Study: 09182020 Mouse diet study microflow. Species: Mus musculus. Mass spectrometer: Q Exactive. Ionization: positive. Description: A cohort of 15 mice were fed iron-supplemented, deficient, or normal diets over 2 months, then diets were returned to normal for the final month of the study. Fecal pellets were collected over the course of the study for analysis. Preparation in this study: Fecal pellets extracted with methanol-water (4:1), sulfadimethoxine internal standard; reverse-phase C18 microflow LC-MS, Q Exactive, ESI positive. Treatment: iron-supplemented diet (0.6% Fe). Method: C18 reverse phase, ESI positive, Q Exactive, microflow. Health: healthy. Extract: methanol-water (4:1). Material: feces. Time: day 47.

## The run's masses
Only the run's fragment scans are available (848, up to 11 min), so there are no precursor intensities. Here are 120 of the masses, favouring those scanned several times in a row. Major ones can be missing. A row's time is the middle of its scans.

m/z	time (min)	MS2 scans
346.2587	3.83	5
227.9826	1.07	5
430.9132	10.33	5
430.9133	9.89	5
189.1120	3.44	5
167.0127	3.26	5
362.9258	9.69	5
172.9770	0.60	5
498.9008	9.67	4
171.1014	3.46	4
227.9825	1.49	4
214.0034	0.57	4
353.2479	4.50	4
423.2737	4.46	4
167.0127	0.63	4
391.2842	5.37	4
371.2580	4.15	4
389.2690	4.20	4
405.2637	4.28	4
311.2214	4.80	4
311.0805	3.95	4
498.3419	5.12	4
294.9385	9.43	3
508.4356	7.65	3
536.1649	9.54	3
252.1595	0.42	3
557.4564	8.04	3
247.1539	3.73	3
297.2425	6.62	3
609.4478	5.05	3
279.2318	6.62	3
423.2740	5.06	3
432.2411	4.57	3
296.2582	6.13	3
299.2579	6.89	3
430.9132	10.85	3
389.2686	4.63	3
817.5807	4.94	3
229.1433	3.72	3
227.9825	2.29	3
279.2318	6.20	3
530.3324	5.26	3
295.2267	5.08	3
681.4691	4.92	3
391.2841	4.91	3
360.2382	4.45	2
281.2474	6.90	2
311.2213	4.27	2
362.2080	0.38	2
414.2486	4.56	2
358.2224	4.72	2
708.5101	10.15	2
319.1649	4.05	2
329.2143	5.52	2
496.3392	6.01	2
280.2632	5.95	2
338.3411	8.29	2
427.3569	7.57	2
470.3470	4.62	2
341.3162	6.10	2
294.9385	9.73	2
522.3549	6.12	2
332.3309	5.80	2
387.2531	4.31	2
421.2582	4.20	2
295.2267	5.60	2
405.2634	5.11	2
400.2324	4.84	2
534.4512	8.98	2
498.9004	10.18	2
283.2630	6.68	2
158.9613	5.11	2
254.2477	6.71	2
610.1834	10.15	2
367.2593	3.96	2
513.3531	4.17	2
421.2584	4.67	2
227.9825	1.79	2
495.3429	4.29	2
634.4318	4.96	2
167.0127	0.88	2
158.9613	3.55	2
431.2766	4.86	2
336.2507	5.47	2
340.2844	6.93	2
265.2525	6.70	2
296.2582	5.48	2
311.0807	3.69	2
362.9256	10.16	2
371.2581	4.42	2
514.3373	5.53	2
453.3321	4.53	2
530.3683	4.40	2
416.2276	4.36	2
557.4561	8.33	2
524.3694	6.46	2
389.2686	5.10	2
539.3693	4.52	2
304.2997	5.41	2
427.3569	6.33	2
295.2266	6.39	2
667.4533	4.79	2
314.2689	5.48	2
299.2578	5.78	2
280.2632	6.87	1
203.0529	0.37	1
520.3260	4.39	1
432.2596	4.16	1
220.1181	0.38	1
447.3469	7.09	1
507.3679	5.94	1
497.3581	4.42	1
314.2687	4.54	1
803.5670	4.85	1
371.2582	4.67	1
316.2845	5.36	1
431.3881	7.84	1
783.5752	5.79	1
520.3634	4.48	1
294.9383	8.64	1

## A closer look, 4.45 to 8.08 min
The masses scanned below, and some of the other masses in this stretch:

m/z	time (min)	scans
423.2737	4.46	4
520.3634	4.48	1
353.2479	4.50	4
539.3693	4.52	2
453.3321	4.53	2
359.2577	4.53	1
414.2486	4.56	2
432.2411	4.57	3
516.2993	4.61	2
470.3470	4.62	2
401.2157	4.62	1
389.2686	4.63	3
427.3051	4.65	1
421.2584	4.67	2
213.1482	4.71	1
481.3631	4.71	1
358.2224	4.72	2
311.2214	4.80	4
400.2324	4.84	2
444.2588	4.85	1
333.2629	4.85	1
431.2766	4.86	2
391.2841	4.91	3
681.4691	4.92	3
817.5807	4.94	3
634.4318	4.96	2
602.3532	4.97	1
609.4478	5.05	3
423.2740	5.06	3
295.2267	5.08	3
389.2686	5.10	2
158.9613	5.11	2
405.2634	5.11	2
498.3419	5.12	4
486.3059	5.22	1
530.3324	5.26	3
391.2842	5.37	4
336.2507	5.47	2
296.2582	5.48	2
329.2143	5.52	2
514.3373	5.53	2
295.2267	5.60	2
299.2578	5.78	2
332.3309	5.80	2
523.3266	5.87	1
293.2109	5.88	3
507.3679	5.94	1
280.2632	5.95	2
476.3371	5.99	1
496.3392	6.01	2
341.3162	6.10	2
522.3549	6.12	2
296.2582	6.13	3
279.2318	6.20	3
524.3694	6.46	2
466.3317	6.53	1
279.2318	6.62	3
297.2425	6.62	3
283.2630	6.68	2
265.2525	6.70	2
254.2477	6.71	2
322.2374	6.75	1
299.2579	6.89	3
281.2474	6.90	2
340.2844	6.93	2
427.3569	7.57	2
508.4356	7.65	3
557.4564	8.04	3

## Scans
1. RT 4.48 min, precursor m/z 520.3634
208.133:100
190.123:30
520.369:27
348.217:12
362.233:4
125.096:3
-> The ion is best explained as C30H50NO6+.
Peak formulas, by exact mass: 190.123: C12H16NO+; 208.133: C12H18NO2+; 348.217: C20H30NO4+; 520.369: C30H50NO6+ precursor

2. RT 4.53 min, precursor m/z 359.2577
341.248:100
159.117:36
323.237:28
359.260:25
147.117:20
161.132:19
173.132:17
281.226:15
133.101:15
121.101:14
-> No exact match. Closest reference: Muricholic acid, CC(CCC(=O)O)C1CCC2C3C(O)C(O)C4CC(O)CCC4(C)C3CCC12C ([M+H-2H2O]+ 373.2737), shifted by -14.0157 (-CH2). 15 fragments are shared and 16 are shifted. Ion formula C23H35O3+. The scaffold is a hypothesis.
Peak formulas, by exact mass: 133.101: C10H13+; 147.117: C11H15+; 159.117: C12H15+; 161.132: C12H17+; 173.132: C13H17+; 323.237: C23H31O+ loss of 2 H2O; 341.248: C23H33O2+ loss of H2O; 359.260: C23H35O3+ precursor

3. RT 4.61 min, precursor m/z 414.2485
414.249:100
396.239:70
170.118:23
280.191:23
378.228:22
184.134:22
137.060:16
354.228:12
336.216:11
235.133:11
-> Best formula C21H35NO7 as [M+H]+; not identified further.
Peak formulas, by exact mass: 137.060: C8H9O2+; 170.118: C9H16NO2+; 184.134: C10H18NO2+; 235.133: C14H19O3+; 280.191: C16H26NO3+; 354.228: C19H32NO5+ loss of C2H4O2; 378.228: C21H32NO5+ loss of 2 H2O; 396.239: C21H34NO6+ loss of H2O; 414.249: C21H36NO7+ precursor

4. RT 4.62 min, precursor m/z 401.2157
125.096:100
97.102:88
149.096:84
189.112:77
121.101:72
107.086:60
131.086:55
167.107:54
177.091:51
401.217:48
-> C20H33O8+; most likely C20H32O8 as [M+H]+. No structure assigned.
Peak formulas, by exact mass: 97.102: C7H13+; 107.086: C8H11+; 125.096: C8H13O+; 131.086: C10H11+; 149.096: C10H13O+; 167.107: C10H15O2+; 177.091: C11H13O2+; 189.112: C9H17O4+; 401.217: C20H33O8+ precursor

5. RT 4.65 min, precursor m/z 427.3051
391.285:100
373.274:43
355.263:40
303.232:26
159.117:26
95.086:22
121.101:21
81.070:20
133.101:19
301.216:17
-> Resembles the [M+H]+ spectrum of Muricholic acid (CC(CCC(=O)O)C1CCC2C3C(O)C(O)C4CC(O)CCC4(C)C3CCC12C, m/z 409.2949); the precursor differs by +H2O. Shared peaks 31, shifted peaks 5. That gives C24H43O6+. Suggests water added: a hydrated form, or a less dehydrated ion of the same compound. The scaffold is a hypothesis.
Peak formulas, by exact mass: 81.070: C6H9+; 95.086: C7H11+; 133.101: C10H13+; 159.117: C12H15+; 355.263: C24H35O2+; 373.274: C24H37O3+ loss of 3 H2O; 391.285: C24H39O4+ loss of 2 H2O

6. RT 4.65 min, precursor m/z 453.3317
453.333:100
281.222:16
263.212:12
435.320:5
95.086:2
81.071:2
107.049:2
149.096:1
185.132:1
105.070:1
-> Ion C25H45N2O5+; neutral C25H44N2O5, RDBE 5; structure open.
Peak formulas, by exact mass: 81.071: C6H9+; 95.086: C7H11+; 105.070: C8H9+; 107.049: C7H7O+; 149.096: C10H13O+; 263.212: C16H27N2O+; 281.222: C16H29N2O2+; 453.333: C25H45N2O5+ precursor

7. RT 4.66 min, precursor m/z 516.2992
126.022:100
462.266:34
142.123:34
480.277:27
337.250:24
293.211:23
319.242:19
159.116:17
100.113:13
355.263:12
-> The ion is C26H46NO7S+.
Peak formulas, by exact mass: 100.113: C6H14N+; 126.022: C2H8NO3S+; 142.123: C8H16NO+; 159.116: C12H15+; 293.211: C18H29O3+; 319.242: C24H31+

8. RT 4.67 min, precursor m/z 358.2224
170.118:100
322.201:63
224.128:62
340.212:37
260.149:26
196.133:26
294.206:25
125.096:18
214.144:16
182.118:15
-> C18H32NO6+; most likely C18H31NO6 as [M+H]+. No structure assigned.
Peak formulas, by exact mass: 125.096: C8H13O+; 170.118: C9H16NO2+; 182.118: C10H16NO2+; 196.133: C11H18NO2+; 214.144: C11H20NO3+; 224.128: C12H18NO3+; 260.149: C12H22NO5+ loss of C6H10O; 294.206: C17H28NO3+ loss of CH2O2 + H2O; 322.201: C18H28NO4+ loss of 2 H2O; 340.212: C18H30NO5+ loss of H2O

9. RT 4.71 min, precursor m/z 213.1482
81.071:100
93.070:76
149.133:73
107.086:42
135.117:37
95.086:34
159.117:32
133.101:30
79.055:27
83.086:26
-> The ion is C12H21O3+.
Peak formulas, by exact mass: 79.055: C6H7+; 81.071: C6H9+; 83.086: C6H11+; 93.070: C7H9+; 95.086: C7H11+; 107.086: C8H11+; 133.101: C10H13+; 135.117: C10H15+ loss of C2H6O3; 149.133: C11H17+ loss of CH2O2 + H2O; 159.117: C12H15+ loss of 3 H2O

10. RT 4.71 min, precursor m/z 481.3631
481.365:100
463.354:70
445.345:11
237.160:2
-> Tentative composition C27H49N2O5+.
Peak formulas, by exact mass: 445.345: C27H45N2O3+ loss of 2 H2O; 463.354: C27H47N2O4+ loss of H2O; 481.365: C27H49N2O5+ precursor

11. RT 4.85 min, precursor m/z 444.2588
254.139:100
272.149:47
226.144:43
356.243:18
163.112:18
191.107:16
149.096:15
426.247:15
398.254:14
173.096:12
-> C22H38NO8+; most likely C22H37NO8 as [M+H]+. No structure assigned.
Peak formulas, by exact mass: 149.096: C10H13O+; 163.112: C11H15O+; 173.096: C12H13O+; 191.107: C12H15O2+; 226.144: C12H20NO3+; 254.139: C13H20NO4+; 272.149: C13H22NO5+; 356.243: C19H34NO5+ loss of C3H4O3; 398.254: C21H36NO6+ loss of CH2O2

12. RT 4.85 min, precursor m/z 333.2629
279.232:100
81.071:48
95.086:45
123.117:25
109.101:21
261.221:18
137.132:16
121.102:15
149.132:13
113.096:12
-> C18H37O5+; most likely C18H36O5 as [M+H]+. No structure assigned.
Peak formulas, by exact mass: 81.071: C6H9+; 95.086: C7H11+; 109.101: C8H13+; 113.096: C7H13O+; 123.117: C9H15+; 137.132: C10H17+; 149.132: C11H17+; 261.221: C18H29O+; 279.232: C18H31O2+ loss of 3 H2O
Possible structures for C18H36O5 [M+H]+ (probability): CCCCCC(O)C(O)CC(O)CCCCCCCCC(=O)O (in silico): 0.05; 9,10,13-trihydroxystearic acid, CCCCCC(O)CCC(O)C(O)CCCCCCCC(=O)O: 0.04; 9,12,13-trihydroxyoctadecanoic acid, CCCCCC(O)C(O)CCC(O)CCCCCCCC(=O)O (in silico): 0.03; none of these: 0.88

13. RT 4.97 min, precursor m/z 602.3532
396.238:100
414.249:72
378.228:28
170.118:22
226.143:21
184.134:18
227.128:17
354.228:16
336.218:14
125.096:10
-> Tentative composition C30H52NO11+.
Peak formulas, by exact mass: 125.096: C8H13O+; 170.118: C9H16NO2+; 184.134: C10H18NO2+; 227.128: C12H19O4+; 336.218: C19H30NO4+; 354.228: C19H32NO5+; 378.228: C21H32NO5+; 396.238: C21H34NO6+; 414.249: C21H36NO7+

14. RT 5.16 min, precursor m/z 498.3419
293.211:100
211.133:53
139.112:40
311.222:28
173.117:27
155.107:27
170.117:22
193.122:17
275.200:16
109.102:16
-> The ion is C27H48NO7+.
Peak formulas, by exact mass: 109.102: C8H13+; 139.112: C9H15O+; 155.107: C9H15O2+; 170.117: C9H16NO2+; 173.117: C9H17O3+; 193.122: C12H17O2+; 211.133: C12H19O3+; 293.211: C18H29O3+; 311.222: C18H31O4+

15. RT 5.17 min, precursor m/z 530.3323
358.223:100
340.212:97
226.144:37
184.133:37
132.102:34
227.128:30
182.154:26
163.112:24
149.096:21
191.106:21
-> C27H48NO9+; most likely C27H47NO9 as [M+H]+. No structure assigned.
Peak formulas, by exact mass: 132.102: C6H14NO2+; 149.096: C10H13O+; 163.112: C11H15O+; 182.154: C11H20NO+; 184.133: C10H18NO2+; 191.106: C12H15O2+; 226.144: C12H20NO3+; 227.128: C12H19O4+; 340.212: C18H30NO5+; 358.223: C18H32NO6+

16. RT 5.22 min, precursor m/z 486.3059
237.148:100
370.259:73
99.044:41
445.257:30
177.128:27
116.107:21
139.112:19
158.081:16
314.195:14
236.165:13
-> Level 4: C25H43NO8 | [M+H]+.
Peak formulas, by exact mass: 99.044: C5H7O2+; 116.107: C6H14NO+; 139.112: C9H15O+; 158.081: C7H12NO3+; 177.128: C12H17O+; 236.165: C14H22NO2+; 237.148: C14H21O3+; 370.259: C20H36NO5+

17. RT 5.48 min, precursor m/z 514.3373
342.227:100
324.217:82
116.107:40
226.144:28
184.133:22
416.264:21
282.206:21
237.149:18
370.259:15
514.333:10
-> C27H48NO8+ fits the precursor's mass; [M+H]+ of C27H47NO8. Structure not assigned.
Peak formulas, by exact mass: 116.107: C6H14NO+; 184.133: C10H18NO2+; 226.144: C12H20NO3+; 237.149: C14H21O3+; 282.206: C16H28NO3+; 324.217: C18H30NO4+; 342.227: C18H32NO5+; 370.259: C20H36NO5+; 416.264: C21H38NO7+ loss of C6H10O; 514.333: C27H48NO8+ precursor

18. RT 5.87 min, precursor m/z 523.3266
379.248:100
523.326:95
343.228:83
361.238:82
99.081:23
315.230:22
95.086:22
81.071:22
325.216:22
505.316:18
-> Formula only (level 4): ion C29H47O8+; adduct uncertain.
Peak formulas, by exact mass: 81.071: C6H9+; 95.086: C7H11+; 99.081: C6H11O+; 343.228: C22H31O3+; 361.238: C22H33O4+; 379.248: C22H35O5+; 505.316: C29H45O7+ loss of H2O; 523.326: C29H47O8+ precursor

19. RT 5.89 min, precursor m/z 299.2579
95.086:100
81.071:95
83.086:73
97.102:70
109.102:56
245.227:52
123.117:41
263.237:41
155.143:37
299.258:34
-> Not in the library, but it fragments like FA 18:2 offset by +18.0106 = +H2O. 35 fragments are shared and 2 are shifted. That gives C18H35O3+. Reads as water added: a hydrated form, or a less dehydrated ion of the same compound. Treat the relationship as a lead only.
Peak formulas, by exact mass: 81.071: C6H9+; 83.086: C6H11+; 95.086: C7H11+; 97.102: C7H13+; 109.102: C8H13+; 123.117: C9H15+; 155.143: C10H19O+; 245.227: C18H29+ loss of 3 H2O; 263.237: C18H31O+ loss of 2 H2O; 299.258: C18H35O3+ precursor

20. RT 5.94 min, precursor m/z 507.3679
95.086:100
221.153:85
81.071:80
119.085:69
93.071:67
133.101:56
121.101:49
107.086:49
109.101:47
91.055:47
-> The ion is C30H51O6+.
Peak formulas, by exact mass: 81.071: C6H9+; 91.055: C7H7+; 93.071: C7H9+; 95.086: C7H11+; 107.086: C8H11+; 109.101: C8H13+; 119.085: C9H11+; 133.101: C10H13+

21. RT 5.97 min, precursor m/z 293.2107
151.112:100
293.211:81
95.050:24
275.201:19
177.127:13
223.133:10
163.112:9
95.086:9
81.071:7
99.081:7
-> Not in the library, but it fragments like FA 18:3;O offset by -2.0157 = -H2. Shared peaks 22, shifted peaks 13. That gives C18H28O3 ([M+H]+). The scaffold is a hypothesis.
Peak formulas, by exact mass: 81.071: C6H9+; 95.050: C6H7O+; 95.086: C7H11+; 99.081: C6H11O+; 151.112: C10H15O+; 163.112: C11H15O+; 177.127: C12H17O+; 275.201: C18H27O2+ loss of H2O; 293.211: C18H29O3+ precursor

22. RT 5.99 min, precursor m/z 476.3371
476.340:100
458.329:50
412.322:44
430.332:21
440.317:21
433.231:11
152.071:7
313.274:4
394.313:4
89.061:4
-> The ion is C28H46NO5+.
Peak formulas, by exact mass: 152.071: C8H10NO2+; 313.274: C19H37O3+; 412.322: C27H42NO2+ loss of CH2O2 + H2O; 430.332: C27H44NO3+ loss of CH2O2; 440.317: C28H42NO3+ loss of 2 H2O; 458.329: C28H44NO4+ loss of H2O; 476.340: C28H46NO5+ precursor

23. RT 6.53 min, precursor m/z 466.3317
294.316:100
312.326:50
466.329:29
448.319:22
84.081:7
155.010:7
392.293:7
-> Best formula C30H43NO3 as [M+H]+; not identified further.
Peak formulas, by exact mass: 84.081: C5H10N+; 466.329: C30H44NO3+ precursor

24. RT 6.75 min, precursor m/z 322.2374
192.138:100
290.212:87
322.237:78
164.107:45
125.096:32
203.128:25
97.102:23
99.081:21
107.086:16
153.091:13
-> C19H32NO3+; most likely C19H31NO3 as [M+H]+. No structure assigned.
Peak formulas, by exact mass: 97.102: C7H13+; 99.081: C6H11O+; 107.086: C8H11+; 125.096: C8H13O+; 153.091: C9H13O2+; 164.107: C10H14NO+; 192.138: C12H18NO+; 290.212: C18H28NO2+ loss of CH4O; 322.237: C19H32NO3+ precursor

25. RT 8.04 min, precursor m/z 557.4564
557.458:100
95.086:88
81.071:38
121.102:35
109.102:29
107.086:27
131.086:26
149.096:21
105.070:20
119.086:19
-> The ion is C36H61O4+.
Peak formulas, by exact mass: 81.071: C6H9+; 95.086: C7H11+; 105.070: C8H9+; 107.086: C8H11+; 109.102: C8H13+; 119.086: C9H11+; 131.086: C10H11+; 149.096: C10H13O+; 557.458: C36H61O4+ precursor

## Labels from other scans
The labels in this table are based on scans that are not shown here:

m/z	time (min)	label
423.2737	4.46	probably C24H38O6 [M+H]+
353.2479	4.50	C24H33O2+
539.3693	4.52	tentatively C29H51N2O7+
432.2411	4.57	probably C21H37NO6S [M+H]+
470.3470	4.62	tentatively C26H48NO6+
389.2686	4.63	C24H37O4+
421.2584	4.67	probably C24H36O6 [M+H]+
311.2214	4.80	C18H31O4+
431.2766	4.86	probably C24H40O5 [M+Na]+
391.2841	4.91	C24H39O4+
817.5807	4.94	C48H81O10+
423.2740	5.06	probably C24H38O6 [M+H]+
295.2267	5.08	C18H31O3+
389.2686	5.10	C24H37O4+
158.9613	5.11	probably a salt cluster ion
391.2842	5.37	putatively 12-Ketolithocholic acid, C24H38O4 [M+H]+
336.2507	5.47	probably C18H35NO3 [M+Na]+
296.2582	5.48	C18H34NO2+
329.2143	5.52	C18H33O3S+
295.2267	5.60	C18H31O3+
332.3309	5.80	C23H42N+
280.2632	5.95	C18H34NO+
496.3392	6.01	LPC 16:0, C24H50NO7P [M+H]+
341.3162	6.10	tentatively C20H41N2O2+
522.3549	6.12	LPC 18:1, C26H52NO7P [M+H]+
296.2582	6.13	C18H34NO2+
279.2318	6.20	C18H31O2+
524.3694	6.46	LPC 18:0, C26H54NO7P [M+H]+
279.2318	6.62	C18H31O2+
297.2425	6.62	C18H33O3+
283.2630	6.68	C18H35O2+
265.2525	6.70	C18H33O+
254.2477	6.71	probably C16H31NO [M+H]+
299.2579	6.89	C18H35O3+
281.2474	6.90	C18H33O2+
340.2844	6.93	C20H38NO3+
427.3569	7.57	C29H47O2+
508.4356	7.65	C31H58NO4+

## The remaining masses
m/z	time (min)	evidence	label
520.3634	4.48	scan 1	C30H50NO6+
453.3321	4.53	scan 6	C25H45N2O5+
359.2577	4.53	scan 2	C23H35O3+
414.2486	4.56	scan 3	probably C21H35NO7 [M+H]+
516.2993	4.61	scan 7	C26H46NO7S+
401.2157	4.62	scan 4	probably C20H32O8 [M+H]+
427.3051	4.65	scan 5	C24H43O6+
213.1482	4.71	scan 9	C12H21O3+
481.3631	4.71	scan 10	tentatively C27H49N2O5+
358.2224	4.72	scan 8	probably C18H31NO6 [M+H]+
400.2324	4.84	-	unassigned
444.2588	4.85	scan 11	probably C22H37NO8 [M+H]+
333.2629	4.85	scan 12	probably C18H36O5 [M+H]+
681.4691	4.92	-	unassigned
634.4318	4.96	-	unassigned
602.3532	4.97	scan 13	tentatively C30H52NO11+
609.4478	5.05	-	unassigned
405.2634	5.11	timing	probably [M+H-H2O]+ of the molecule that gives 423.2740 (C24H38O6)
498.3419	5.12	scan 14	C27H48NO7+
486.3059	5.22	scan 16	probably C25H43NO8 [M+H]+
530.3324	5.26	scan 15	probably C27H47NO9 [M+H]+
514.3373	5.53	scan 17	probably C27H47NO8 [M+H]+
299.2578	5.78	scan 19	C18H35O3+
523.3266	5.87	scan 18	C29H47O8+
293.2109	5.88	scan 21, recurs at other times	probably C18H28O3 [M+H]+ (perhaps background, or a peak's tail)
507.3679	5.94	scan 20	C30H51O6+
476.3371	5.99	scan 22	C28H46NO5+
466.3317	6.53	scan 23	probably C30H43NO3 [M+H]+
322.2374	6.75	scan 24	probably C19H31NO3 [M+H]+
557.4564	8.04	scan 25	C36H61O4+

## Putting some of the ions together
- At 5.06 min, 2 masses probably come from one molecule, C24H38O6: 423.2740 [M+H]+ and 405.2634 [M+H-H2O]+.